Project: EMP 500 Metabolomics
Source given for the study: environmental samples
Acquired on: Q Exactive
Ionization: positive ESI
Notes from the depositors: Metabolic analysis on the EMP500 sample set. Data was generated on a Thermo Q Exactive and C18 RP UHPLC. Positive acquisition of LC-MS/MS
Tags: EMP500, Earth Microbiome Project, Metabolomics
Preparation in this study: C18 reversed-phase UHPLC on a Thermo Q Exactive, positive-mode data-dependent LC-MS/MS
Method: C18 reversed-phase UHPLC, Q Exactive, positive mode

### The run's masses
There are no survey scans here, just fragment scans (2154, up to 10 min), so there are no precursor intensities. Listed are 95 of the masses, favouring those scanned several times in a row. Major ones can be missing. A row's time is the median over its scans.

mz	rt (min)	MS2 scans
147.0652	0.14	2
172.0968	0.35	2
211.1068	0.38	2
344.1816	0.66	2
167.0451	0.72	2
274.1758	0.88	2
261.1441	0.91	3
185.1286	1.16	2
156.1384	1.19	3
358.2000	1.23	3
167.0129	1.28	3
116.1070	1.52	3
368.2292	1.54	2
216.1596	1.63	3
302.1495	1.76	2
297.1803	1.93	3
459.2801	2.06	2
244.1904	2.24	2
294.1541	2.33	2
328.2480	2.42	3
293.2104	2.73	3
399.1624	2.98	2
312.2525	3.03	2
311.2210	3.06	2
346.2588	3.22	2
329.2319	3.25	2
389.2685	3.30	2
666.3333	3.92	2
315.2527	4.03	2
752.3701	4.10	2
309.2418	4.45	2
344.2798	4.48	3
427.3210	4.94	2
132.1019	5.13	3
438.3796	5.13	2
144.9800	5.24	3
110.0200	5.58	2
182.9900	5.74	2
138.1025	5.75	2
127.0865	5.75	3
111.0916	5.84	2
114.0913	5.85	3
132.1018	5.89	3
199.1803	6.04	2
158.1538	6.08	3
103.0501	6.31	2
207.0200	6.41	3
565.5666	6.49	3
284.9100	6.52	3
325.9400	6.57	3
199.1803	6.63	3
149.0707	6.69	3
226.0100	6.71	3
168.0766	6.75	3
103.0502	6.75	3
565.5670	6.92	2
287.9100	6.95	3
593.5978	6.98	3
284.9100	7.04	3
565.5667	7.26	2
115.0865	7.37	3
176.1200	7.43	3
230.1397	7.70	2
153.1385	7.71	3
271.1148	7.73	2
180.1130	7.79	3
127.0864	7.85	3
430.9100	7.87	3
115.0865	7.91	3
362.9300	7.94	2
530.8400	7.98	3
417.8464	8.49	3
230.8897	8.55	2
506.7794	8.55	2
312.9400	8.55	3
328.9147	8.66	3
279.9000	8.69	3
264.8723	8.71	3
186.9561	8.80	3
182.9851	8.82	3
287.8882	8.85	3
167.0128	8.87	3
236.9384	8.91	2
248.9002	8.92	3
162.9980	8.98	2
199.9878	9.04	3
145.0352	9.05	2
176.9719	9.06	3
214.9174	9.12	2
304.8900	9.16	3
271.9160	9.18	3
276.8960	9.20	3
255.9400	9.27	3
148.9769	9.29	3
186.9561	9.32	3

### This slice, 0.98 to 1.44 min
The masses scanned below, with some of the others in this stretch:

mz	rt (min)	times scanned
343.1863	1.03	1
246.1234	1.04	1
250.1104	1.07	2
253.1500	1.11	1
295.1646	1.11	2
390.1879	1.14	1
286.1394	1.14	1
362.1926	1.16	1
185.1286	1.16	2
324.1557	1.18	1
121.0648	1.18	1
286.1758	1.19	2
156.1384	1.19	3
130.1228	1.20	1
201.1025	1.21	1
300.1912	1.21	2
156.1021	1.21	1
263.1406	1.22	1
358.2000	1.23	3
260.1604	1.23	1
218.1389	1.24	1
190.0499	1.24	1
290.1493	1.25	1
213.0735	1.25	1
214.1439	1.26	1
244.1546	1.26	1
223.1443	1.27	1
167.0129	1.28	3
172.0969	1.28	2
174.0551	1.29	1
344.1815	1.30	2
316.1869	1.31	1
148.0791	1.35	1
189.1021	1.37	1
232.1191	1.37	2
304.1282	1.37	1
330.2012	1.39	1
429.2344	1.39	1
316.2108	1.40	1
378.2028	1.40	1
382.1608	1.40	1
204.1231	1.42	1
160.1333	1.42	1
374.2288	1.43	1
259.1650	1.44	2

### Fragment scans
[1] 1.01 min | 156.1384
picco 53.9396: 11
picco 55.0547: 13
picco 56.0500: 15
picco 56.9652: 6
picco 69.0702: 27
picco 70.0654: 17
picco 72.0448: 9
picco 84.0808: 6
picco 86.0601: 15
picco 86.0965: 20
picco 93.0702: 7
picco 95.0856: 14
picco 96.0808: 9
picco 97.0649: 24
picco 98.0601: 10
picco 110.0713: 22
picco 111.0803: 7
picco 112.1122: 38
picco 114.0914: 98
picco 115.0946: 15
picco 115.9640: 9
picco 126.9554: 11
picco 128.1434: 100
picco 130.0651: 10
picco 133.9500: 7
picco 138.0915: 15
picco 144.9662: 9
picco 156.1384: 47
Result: C9H18NO+; most likely C9H17NO as [M+H]+. No structure assigned.

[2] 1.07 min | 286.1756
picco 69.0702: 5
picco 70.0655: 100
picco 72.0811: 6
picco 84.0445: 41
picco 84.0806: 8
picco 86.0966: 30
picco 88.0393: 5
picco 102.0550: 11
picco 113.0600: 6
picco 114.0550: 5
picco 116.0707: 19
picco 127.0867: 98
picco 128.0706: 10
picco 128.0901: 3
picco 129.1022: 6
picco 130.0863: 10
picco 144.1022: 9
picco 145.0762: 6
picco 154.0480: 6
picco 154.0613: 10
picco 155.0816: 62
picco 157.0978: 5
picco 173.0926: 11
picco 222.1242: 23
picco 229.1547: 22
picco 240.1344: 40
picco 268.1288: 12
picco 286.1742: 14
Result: C13H24N3O4+; most likely C13H23N3O4 as [M+H]+. No structure assigned.
Possible structures for C13H23N3O4 [M+H]+ (probability):
- Gly-Pro-Ile, CCC(C)C(NC(=O)C1CCCN1C(=O)CN)C(=O)O 15%
- Gly-Pro-Leu, CC(C)CC(NC(=O)C1CCCN1C(=O)CN)C(=O)O 10%
- none of these 75%

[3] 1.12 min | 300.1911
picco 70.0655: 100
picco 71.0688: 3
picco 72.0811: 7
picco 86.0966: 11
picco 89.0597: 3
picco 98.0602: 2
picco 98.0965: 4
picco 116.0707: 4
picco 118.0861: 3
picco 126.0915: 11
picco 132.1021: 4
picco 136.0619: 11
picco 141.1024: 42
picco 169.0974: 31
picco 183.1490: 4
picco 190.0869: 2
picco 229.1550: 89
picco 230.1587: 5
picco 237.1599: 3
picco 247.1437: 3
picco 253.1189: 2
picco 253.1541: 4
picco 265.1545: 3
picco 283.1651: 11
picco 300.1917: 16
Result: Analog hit: diprotin A | CCC(C)C(N)C(=O)N1CCCC1C(=O)NC(C(=O)O)C(C)CC | [M+H]+ | delta -42.0470 | -C3H6. Formula C14H25N3O4, [M+H]+. Treat the relationship as a lead only.

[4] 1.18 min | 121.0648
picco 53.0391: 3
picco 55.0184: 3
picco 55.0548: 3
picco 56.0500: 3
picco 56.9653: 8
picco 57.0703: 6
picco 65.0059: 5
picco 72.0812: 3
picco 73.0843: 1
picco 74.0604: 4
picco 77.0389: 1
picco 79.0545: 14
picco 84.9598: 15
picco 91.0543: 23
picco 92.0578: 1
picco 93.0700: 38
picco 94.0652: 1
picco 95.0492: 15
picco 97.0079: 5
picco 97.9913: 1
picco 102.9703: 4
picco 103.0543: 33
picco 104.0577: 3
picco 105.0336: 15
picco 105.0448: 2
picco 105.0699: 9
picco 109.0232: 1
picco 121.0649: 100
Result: Peaks explained: 103.0543 C8H7+, 93.0700 C7H9+, 91.0543 C7H7+. The ion is C8H9O+.

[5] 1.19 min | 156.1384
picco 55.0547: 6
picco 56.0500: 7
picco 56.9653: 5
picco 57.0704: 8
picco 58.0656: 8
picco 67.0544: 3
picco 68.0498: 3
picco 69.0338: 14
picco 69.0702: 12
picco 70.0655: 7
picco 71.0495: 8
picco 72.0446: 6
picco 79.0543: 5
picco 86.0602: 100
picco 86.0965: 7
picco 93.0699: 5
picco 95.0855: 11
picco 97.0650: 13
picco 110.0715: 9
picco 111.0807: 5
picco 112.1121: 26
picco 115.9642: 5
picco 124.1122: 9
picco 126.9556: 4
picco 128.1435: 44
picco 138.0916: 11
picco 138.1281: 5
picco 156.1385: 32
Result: Assigned product ions: 128.1435 C8H18N+, 112.1121 C7H14N+, 97.0650 C6H9O+, 86.0602 C4H8NO+, 69.0702 C5H9+, 69.0338 C4H5O+. C9H18NO+; most likely C9H17NO as [M+H]+. No structure assigned.

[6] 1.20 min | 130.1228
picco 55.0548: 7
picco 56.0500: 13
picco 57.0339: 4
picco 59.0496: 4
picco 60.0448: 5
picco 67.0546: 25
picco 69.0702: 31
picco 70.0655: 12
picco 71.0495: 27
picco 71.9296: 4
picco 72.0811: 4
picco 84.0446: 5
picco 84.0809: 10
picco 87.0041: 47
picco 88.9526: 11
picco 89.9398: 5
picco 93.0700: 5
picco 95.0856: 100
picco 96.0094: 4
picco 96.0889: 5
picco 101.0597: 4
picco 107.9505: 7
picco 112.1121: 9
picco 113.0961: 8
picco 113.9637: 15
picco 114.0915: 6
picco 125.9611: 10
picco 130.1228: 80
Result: The ion is C7H16NO+.

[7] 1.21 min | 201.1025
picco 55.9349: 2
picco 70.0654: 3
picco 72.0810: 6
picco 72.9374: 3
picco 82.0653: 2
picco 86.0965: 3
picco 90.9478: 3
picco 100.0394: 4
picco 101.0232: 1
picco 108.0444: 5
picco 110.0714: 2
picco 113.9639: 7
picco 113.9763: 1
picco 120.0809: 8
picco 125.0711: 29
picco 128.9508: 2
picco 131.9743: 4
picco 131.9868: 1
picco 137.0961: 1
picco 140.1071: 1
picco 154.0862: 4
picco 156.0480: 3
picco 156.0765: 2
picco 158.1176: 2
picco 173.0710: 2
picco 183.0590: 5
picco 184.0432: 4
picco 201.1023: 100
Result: Tentative formulas, best first: C12H13N2O+, score 0.27. Low-mass fragments fit 120.0809 C8H10N+, 108.0444 C6H6NO+, 82.0653 C5H8N+. Commonly read as 120.0809 (phenylalanine immonium), though other structures fit.

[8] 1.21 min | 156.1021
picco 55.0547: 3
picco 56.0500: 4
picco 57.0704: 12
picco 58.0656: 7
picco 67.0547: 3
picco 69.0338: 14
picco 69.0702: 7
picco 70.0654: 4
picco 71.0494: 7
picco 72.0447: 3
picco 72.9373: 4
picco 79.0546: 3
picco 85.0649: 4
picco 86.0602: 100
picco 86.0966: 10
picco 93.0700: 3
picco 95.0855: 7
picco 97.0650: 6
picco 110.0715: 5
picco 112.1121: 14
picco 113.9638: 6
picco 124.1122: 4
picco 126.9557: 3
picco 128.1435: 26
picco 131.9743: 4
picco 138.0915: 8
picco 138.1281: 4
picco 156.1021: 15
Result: C8H14NO2+; most likely C8H13NO2 as [M+H]+. No structure assigned.
Possible structures for C8H13NO2 [M+H]+ (probability):
- N-(2-methylprop-2-enoyl)butanamide, C=C(C)C(=O)NC(=O)CCC 44%
- 1-butanoylpyrrolidin-2-one, CCCC(=O)N1CCCC1=O 6%
- none of these 50%

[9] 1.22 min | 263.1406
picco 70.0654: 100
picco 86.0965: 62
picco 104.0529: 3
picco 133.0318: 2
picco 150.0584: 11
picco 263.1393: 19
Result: C11H23N2O3S+; most likely C11H22N2O3S as [M+H]+. No structure assigned. Class: Carboxylic acids and derivatives.
Possible structures for C11H22N2O3S [M+H]+ (probability):
- Leu-met, CSCCC(NC(=O)C(N)CC(C)C)C(=O)O 17%
- H-Ile-Met-OH, CCC(C)C(N)C(=O)NC(CCSC)C(=O)O 7%
- none of these 76%

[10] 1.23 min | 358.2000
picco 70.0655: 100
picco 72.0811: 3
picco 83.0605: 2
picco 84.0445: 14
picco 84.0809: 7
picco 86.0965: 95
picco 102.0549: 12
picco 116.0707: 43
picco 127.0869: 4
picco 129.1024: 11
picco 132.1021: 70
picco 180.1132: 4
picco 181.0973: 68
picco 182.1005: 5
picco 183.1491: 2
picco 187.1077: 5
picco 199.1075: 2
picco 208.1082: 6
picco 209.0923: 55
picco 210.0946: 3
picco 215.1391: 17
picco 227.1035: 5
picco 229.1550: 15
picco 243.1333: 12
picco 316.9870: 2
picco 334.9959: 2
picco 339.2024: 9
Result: Low-mass fragments fit 132.1021 C6H14NO2+, 116.0707 C5H10NO2+, 86.0965 C5H12N+, 84.0445 C4H6NO+, 70.0655 C4H8N+. Commonly read as 86.0965 (leucine or isoleucine immonium), 70.0655 (proline immonium), though other structures fit.

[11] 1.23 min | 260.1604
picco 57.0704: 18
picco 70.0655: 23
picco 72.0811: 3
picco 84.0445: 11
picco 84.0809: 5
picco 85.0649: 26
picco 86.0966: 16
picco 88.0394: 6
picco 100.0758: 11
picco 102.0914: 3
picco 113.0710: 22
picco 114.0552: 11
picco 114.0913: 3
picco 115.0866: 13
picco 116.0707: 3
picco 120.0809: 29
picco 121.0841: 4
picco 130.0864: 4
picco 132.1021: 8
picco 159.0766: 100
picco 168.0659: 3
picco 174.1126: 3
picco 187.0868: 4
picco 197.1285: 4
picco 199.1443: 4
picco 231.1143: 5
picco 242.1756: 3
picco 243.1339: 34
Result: C11H22N3O4+; most likely C11H21N3O4 as [M+H]+. No structure assigned. Class: Carboxylic acids and derivatives.

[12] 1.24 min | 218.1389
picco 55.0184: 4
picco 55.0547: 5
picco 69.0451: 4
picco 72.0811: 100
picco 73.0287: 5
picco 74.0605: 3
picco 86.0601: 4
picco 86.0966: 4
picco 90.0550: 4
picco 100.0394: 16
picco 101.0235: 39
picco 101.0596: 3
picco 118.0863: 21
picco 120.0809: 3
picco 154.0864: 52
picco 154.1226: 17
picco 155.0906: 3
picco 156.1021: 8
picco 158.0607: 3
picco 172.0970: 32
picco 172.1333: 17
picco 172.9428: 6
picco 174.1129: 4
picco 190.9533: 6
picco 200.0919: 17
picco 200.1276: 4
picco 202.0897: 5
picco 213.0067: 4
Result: The ion is C10H20NO4+. Class: Carboxylic acids and derivatives.

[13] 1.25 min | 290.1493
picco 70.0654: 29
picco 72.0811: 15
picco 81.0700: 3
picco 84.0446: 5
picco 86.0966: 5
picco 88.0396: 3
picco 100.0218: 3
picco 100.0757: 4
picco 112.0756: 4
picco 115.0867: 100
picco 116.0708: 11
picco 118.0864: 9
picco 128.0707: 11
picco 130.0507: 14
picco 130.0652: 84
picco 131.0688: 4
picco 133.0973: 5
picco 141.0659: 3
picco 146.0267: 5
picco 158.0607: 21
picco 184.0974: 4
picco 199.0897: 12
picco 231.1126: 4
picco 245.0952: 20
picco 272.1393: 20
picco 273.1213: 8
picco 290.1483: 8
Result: Fragment formulas: 130.0652 C9H8N+, 115.0867 C5H11N2O+, 70.0654 C4H8N+. C15H20N3O3+; most likely C15H19N3O3 as [M+H]+. No structure assigned. Class: Carboxylic acids and derivatives.
Possible structures for C15H19N3O3 [M+H]+ (probability):
- NCCCC(NC(=O)Cc1c[nH]c2ccccc12)C(=O)O (in silico) 20%
- none of these 80%

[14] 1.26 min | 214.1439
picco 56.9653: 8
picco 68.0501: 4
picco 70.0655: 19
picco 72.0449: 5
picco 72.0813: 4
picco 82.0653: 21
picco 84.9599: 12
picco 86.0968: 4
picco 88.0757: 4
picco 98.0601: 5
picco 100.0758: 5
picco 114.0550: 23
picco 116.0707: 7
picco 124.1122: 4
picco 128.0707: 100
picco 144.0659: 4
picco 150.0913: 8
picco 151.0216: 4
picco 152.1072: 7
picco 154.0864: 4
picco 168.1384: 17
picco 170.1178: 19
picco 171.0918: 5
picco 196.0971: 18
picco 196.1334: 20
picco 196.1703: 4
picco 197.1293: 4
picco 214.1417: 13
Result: Peaks explained: 196.1334 C11H18NO2+, 128.0707 C6H10NO2+, 114.0550 C5H8NO2+, 82.0653 C5H8N+. The ion is C11H20NO3+.

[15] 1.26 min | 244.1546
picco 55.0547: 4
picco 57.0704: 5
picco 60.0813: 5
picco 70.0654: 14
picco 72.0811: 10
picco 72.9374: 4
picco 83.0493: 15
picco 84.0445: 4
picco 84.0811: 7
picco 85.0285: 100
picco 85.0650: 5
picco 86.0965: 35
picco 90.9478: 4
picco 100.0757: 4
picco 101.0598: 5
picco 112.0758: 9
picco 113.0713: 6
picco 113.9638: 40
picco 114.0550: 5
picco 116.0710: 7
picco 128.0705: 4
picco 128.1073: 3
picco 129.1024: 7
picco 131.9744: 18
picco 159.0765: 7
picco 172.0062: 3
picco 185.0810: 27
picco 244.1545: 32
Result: [M+H]+ of CAR 5:1, C12H21NO4 (rule-based lipid annotation). Double-bond position and branching are not determined.

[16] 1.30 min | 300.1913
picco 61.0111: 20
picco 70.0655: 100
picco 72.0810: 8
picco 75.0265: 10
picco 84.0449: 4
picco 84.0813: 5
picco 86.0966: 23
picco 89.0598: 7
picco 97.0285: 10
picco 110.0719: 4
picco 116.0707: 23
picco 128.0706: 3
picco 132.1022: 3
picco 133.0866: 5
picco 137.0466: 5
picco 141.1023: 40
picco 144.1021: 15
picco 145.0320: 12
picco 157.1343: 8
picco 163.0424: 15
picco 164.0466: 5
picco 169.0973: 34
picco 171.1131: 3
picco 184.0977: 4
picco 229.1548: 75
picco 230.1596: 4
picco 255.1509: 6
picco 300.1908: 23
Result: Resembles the [M+H]+ spectrum of diprotin A (CCC(C)C(N)C(=O)N1CCCC1C(=O)NC(C(=O)O)C(C)CC, m/z 342.2387); the precursor differs by -C3H6. Ion C14H26N3O4+, neutral C14H25N3O4. The link is tentative.

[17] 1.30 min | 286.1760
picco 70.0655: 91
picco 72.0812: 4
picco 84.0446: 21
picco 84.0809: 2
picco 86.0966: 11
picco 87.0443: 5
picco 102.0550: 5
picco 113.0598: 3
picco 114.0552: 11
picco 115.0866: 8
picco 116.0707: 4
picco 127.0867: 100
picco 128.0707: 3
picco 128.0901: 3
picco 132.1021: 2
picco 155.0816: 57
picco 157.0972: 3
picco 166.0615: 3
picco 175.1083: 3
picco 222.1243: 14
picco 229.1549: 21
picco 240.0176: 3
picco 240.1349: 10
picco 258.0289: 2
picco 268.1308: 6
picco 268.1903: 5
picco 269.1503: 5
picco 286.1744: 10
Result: C13H24N3O4+; most likely C13H23N3O4 as [M+H]+. No structure assigned.
Possible structures for C13H23N3O4 [M+H]+ (probability):
- Gly-Pro-Ile, CCC(C)C(NC(=O)C1CCCN1C(=O)CN)C(=O)O 15%
- Gly-Pro-Leu, CC(C)CC(NC(=O)C1CCCN1C(=O)CN)C(=O)O 10%
- none of these 75%

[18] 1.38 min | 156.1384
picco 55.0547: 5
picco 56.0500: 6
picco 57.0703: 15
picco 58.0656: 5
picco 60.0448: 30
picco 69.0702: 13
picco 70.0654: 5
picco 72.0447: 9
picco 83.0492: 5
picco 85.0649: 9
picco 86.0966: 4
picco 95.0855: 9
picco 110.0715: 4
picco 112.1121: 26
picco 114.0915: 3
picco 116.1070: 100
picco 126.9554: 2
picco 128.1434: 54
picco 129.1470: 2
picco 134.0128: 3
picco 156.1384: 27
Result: C9H18NO+; most likely C9H17NO as [M+H]+. No structure assigned.

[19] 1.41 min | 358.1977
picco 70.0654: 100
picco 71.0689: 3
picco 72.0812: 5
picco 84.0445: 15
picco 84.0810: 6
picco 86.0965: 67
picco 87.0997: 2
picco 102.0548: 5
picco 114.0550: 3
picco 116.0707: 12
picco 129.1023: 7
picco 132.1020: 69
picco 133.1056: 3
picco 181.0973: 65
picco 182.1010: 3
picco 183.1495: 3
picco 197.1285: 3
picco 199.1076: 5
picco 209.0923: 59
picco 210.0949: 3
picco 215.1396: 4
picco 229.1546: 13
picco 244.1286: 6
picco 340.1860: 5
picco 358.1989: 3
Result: Assigned ions: 132.1020 C6H14NO2+, 86.0965 C5H12N+, 70.0654 C4H8N+. C16H28N3O6+; most likely C16H27N3O6 as [M+H]+. No structure assigned. Class: Carboxylic acids and derivatives.
Possible structures for C16H27N3O6 [M+H]+ (probability):
- Pro-Glu-Ile, CCC(C)C(NC(=O)C(CCC(=O)O)NC(=O)C1CCCN1)C(=O)O 12%
- Glu-Ile-Pro, CCC(C)C(NC(=O)C(N)CCC(=O)O)C(=O)N1CCCC1C(=O)O 3%
- none of these 85%

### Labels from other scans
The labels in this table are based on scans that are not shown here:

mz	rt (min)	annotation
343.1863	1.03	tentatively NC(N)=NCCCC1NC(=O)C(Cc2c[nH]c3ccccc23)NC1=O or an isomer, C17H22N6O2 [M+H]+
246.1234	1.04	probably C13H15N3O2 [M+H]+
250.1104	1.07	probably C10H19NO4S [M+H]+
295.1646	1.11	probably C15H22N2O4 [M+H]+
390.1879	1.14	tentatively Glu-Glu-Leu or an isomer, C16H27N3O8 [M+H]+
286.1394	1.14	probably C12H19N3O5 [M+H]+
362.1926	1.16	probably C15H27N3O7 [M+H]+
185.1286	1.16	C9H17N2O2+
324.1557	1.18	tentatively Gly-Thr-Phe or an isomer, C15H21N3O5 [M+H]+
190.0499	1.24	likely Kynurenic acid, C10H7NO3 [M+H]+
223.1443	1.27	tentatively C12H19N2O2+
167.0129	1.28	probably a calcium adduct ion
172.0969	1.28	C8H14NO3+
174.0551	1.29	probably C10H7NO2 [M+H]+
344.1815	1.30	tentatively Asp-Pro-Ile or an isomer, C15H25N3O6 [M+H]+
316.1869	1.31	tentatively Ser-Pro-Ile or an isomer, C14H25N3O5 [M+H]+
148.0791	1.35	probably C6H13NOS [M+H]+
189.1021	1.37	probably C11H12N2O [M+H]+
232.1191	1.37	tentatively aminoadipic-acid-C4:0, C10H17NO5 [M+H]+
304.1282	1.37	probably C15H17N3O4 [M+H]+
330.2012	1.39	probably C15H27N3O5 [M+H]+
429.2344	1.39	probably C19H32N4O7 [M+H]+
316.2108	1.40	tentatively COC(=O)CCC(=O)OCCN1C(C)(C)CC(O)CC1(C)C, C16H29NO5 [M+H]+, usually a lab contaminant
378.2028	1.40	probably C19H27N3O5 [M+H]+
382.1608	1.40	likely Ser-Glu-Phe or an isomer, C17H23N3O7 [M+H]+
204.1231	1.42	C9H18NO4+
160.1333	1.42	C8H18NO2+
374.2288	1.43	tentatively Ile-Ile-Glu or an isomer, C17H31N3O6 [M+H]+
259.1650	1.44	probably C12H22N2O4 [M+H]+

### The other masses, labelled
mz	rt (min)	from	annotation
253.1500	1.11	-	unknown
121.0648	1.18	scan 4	C8H9O+
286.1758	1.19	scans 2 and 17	probably C13H23N3O4 [M+H]+
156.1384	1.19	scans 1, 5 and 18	probably C9H17NO [M+H]+
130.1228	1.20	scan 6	C7H16NO+
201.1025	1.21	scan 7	unknown
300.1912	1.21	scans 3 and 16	probably C14H25N3O4 [M+H]+
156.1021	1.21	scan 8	probably C8H13NO2 [M+H]+
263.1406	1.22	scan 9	probably C11H22N2O3S [M+H]+
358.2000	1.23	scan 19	probably C16H27N3O6 [M+H]+
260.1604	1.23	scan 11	probably C11H21N3O4 [M+H]+
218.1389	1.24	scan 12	C10H20NO4+
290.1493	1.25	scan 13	probably C15H19N3O3 [M+H]+
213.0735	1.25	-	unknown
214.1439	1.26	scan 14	C11H20NO3+
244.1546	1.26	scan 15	CAR 5:1, C12H21NO4 [M+H]+